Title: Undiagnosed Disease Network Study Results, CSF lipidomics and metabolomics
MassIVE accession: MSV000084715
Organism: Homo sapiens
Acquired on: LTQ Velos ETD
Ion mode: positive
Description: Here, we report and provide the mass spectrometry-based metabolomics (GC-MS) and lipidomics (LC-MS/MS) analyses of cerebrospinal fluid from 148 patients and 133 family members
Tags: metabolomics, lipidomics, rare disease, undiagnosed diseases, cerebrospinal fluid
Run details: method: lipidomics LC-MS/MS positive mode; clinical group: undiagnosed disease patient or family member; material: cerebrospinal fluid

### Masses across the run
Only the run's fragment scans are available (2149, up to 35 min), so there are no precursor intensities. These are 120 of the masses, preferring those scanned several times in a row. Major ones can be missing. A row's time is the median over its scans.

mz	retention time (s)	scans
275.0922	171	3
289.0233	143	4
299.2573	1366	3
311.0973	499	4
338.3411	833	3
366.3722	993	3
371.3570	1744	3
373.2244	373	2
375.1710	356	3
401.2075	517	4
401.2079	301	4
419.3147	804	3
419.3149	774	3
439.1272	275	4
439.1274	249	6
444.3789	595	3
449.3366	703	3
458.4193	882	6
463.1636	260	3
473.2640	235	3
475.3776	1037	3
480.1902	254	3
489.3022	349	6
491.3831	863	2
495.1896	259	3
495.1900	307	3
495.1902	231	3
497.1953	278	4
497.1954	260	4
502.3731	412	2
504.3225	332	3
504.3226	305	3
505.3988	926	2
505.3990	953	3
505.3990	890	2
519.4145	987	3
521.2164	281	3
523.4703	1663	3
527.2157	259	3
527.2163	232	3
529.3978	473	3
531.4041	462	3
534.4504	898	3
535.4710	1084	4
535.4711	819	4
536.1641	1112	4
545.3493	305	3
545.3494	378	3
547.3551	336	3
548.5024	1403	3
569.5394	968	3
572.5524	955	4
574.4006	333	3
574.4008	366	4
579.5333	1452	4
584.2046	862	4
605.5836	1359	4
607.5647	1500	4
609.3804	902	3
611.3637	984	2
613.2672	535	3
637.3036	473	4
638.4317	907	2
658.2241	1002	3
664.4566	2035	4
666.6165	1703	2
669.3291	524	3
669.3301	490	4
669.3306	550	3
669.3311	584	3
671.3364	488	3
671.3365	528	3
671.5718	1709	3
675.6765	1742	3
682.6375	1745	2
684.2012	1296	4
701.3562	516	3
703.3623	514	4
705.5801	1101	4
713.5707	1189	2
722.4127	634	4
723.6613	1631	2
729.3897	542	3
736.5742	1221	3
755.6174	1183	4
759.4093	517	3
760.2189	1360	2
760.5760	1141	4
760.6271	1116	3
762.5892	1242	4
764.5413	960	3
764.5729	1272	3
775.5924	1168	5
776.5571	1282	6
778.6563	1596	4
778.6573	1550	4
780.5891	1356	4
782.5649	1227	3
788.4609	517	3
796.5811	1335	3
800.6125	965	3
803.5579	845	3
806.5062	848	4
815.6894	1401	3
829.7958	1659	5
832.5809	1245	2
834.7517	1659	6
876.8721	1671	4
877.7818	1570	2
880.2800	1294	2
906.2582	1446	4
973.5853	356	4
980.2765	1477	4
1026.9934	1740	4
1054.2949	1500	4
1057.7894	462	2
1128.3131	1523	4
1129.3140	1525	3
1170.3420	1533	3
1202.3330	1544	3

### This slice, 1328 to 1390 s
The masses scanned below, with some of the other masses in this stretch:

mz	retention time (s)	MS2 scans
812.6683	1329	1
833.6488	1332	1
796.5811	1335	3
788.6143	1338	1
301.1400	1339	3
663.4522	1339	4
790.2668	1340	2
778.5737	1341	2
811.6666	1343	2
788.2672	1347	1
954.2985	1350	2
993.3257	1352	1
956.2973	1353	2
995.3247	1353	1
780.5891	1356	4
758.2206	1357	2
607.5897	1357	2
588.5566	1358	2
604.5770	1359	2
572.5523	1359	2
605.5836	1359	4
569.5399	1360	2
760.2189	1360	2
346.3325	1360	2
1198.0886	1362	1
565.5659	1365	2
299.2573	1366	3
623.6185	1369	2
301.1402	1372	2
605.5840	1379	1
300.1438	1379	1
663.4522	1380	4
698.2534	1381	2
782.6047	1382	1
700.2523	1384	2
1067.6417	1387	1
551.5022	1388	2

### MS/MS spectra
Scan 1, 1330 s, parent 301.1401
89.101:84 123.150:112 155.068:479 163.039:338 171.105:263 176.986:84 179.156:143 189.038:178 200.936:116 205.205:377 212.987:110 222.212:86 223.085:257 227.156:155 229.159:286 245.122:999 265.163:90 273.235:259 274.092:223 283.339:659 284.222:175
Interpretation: Ion formula C16H22NaO4+; adduct and structure open. This ion alone may not settle the call.

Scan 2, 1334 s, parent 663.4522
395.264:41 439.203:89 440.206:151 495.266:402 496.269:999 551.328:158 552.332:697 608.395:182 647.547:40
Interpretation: Tentatively Tris(2,4-di-tert-butylphenyl)phosphate, CC(C)(C)c1ccc(OP(=O)(Oc2ccc(C(C)(C)C)cc2C(C)(C)C)Oc2ccc(C(C)(C)C)cc2C(C)(C)C)c(C(C)(C)C)c1 (C42H63O4P, [M+H]+).

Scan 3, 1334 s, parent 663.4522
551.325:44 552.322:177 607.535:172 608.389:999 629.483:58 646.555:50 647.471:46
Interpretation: Ion formula C42H64O4P+; adduct and structure open. A better scan would help confirm this. Much of the strong signal is not assigned to this ion.

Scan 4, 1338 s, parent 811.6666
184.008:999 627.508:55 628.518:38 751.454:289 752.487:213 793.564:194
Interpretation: Probably SM 42:3;O2, C47H91N2O6P, as [M+H]+. A better scan would help confirm this. Estimated probability 0.76.

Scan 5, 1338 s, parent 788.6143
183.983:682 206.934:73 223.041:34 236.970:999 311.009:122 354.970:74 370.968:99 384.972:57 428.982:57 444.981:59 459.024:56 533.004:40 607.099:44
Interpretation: Best ion formula, uncertain: C44H87NO8P+. Much of the strong signal is not assigned to this ion.

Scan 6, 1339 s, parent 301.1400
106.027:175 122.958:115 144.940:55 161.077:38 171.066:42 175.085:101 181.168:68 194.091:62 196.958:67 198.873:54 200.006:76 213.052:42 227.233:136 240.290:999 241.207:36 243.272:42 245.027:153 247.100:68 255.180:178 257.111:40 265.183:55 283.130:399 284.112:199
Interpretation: Ion formula C16H22NaO4+; adduct and structure open. This ion alone may not settle the call.

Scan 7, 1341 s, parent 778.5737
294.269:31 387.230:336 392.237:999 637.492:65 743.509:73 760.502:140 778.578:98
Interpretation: Ion formula C45H81NO7P+; adduct and structure open. Estimated probability 0.98. Likely class: Glycerophospholipids. A better scan would help confirm this.
Fragment ions:
  387.230 C20H36O5P+
  778.578 C45H81NO7P+ precursor

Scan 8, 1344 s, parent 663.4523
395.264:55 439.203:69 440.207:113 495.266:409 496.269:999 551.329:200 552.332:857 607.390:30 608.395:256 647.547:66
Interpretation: Tentatively Tris(2,4-di-tert-butylphenyl)phosphate, CC(C)(C)c1ccc(OP(=O)(Oc2ccc(C(C)(C)C)cc2C(C)(C)C)Oc2ccc(C(C)(C)C)cc2C(C)(C)C)c(C(C)(C)C)c1 (C42H63O4P, [M+H]+).

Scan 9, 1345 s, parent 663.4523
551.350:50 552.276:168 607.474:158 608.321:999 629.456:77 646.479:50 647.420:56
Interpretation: Ion formula C42H64O4P+; adduct and structure open. A better scan would help confirm this. Much of the strong signal is not assigned to this ion.

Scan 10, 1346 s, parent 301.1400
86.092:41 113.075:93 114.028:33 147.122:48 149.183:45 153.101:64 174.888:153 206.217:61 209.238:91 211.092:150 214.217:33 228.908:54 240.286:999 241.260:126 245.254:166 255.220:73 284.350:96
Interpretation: Ion formula C16H22NaO4+; adduct and structure open. This ion alone may not settle the call.

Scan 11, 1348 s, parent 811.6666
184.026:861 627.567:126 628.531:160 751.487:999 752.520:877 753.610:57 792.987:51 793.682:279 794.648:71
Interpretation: Best ion formula, uncertain: C47H92N2O6P+. A better scan would help confirm this. Much of the strong signal is not assigned to this ion.

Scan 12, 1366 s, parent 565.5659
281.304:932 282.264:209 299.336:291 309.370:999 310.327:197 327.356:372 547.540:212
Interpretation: Ion formula C36H73N2O2+; adduct and structure open. A better scan would help confirm this. Much of the strong signal is not assigned to this ion.

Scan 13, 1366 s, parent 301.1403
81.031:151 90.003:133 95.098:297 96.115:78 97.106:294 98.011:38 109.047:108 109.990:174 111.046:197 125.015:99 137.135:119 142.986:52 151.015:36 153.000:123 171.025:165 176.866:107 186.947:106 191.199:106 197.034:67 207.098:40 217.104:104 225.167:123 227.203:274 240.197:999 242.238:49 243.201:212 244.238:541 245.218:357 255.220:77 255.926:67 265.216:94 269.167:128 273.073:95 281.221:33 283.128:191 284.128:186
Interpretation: Best ion formula, uncertain: C16H22NaO4+. This ion alone may not settle the call.

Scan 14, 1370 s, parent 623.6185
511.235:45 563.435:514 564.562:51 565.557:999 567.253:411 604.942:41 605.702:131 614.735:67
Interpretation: Reads as inorganic or metal-containing ion. A better scan would help confirm this. Estimated probability 0.78.

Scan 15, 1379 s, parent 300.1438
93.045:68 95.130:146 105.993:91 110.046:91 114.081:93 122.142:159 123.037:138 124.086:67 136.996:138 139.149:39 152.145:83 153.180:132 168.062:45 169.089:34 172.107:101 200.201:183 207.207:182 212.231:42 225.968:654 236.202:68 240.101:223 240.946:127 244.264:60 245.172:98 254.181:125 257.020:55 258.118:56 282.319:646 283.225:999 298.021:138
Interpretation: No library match. No confident formula. Fragments with one fitting formula: 172.107 C7H14N3O2+, 93.045 C5H5N2+.

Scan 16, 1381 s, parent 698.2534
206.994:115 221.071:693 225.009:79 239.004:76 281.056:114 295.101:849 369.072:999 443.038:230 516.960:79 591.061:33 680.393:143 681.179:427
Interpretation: Reads as siloxane background ion. A better scan would help confirm this. Estimated probability 0.93.

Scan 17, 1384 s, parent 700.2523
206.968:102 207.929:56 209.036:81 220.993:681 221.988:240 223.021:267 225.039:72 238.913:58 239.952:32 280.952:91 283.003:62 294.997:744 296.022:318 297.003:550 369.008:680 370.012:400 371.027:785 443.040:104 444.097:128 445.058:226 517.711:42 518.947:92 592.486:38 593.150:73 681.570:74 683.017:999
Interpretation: Reads as siloxane background ion. A better scan would help confirm this. Estimated probability 0.93.

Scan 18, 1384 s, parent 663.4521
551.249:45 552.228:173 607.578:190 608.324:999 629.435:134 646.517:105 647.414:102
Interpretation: Ion formula C42H64O4P+; adduct and structure open. A better scan would help confirm this. Much of the strong signal is not assigned to this ion.

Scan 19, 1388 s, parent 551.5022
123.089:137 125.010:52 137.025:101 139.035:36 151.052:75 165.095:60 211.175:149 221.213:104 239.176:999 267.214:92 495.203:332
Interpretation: Ion formula C35H67O4+; adduct and structure open. A better scan would help confirm this.

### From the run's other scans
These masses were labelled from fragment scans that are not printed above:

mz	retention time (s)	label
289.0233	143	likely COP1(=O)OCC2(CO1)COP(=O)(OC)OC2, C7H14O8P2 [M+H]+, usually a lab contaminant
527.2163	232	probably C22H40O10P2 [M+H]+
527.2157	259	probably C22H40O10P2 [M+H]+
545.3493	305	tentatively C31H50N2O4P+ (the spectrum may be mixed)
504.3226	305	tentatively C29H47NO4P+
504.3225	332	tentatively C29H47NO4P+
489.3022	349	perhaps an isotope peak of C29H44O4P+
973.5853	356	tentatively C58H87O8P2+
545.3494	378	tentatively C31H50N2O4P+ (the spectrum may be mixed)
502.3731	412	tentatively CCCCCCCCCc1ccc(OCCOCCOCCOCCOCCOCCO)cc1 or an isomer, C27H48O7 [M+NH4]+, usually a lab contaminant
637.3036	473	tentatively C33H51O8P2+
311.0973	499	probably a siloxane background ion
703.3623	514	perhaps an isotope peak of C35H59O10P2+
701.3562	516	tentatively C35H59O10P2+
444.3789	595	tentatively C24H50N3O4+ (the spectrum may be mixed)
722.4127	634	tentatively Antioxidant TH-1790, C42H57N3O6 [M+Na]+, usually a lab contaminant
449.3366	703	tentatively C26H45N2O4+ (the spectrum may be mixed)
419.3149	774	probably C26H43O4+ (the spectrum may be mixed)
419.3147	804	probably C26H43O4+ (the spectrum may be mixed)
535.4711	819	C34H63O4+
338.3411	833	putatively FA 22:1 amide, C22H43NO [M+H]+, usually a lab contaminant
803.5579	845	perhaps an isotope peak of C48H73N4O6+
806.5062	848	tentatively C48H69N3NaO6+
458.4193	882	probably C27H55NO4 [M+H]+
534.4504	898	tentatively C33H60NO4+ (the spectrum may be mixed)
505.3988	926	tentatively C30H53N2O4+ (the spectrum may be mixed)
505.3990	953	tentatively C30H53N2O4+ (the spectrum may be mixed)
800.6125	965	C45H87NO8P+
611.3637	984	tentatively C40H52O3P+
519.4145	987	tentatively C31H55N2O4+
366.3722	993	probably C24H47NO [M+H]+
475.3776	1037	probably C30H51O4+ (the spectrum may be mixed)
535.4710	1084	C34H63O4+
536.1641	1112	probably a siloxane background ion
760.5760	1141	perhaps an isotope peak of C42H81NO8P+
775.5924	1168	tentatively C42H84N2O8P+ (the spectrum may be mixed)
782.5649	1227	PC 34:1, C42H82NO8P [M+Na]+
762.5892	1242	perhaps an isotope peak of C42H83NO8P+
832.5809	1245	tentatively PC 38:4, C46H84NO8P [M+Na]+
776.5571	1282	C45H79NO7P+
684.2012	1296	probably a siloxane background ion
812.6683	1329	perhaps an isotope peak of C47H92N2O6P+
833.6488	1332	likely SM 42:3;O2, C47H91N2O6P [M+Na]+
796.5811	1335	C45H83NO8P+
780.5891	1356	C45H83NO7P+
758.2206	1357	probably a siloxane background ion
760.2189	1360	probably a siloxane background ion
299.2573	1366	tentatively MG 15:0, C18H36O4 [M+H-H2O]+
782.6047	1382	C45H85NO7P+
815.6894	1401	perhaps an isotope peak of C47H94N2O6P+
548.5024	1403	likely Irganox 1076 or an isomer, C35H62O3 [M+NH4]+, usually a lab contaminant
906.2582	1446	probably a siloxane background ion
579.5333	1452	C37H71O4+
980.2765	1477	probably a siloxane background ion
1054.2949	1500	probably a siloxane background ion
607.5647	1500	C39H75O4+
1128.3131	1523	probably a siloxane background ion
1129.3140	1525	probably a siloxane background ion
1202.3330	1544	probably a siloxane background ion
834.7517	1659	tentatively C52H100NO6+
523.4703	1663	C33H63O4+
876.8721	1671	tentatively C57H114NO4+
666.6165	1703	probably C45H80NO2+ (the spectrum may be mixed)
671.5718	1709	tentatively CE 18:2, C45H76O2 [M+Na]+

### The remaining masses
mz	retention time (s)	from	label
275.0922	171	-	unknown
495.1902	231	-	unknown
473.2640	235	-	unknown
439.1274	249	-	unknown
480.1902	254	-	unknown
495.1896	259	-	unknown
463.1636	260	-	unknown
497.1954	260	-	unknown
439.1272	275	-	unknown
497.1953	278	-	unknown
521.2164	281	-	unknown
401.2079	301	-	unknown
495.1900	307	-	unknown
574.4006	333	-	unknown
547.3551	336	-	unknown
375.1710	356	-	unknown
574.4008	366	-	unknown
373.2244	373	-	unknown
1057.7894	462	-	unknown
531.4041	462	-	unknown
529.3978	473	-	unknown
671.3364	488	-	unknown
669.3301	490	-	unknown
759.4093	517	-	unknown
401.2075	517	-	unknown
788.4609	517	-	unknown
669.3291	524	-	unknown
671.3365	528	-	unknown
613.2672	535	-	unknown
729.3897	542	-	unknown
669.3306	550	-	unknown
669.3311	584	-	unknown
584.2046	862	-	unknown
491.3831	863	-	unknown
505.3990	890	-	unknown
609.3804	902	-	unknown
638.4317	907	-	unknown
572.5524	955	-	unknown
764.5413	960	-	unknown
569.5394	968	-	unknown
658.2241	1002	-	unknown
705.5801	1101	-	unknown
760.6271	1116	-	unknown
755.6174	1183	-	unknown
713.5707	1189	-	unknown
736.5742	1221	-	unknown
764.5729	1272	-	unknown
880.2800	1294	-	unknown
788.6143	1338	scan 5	tentatively C44H87NO8P+ (the spectrum may be mixed)
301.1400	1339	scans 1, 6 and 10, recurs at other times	probably C16H22NaO4+ (perhaps background, or a peak's tail)
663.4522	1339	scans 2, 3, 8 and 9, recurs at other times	tentatively Tris(2,4-di-tert-butylphenyl)phosphate, C42H63O4P [M+H]+, usually a lab contaminant (perhaps background, or a peak's tail)
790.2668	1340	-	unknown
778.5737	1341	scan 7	probably C45H81NO7P+
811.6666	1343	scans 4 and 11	likely SM 42:3;O2, C47H91N2O6P [M+H]+
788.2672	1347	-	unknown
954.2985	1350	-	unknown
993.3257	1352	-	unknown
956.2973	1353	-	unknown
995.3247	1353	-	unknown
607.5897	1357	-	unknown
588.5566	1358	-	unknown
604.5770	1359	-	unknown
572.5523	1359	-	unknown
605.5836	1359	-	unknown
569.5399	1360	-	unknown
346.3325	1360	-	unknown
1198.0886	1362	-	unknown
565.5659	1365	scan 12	probably C36H73N2O2+ (the spectrum may be mixed)
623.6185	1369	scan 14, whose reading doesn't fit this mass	unknown
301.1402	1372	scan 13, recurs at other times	tentatively C16H22NaO4+ (perhaps background, or a peak's tail)
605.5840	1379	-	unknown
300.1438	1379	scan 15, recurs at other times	unknown (perhaps background, or a peak's tail)
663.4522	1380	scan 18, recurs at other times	probably C42H64O4P+ (the spectrum may be mixed) (perhaps background, or a peak's tail)
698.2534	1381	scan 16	probably a siloxane background ion
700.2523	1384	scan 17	probably a siloxane background ion
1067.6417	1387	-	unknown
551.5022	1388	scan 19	probably C35H67O4+
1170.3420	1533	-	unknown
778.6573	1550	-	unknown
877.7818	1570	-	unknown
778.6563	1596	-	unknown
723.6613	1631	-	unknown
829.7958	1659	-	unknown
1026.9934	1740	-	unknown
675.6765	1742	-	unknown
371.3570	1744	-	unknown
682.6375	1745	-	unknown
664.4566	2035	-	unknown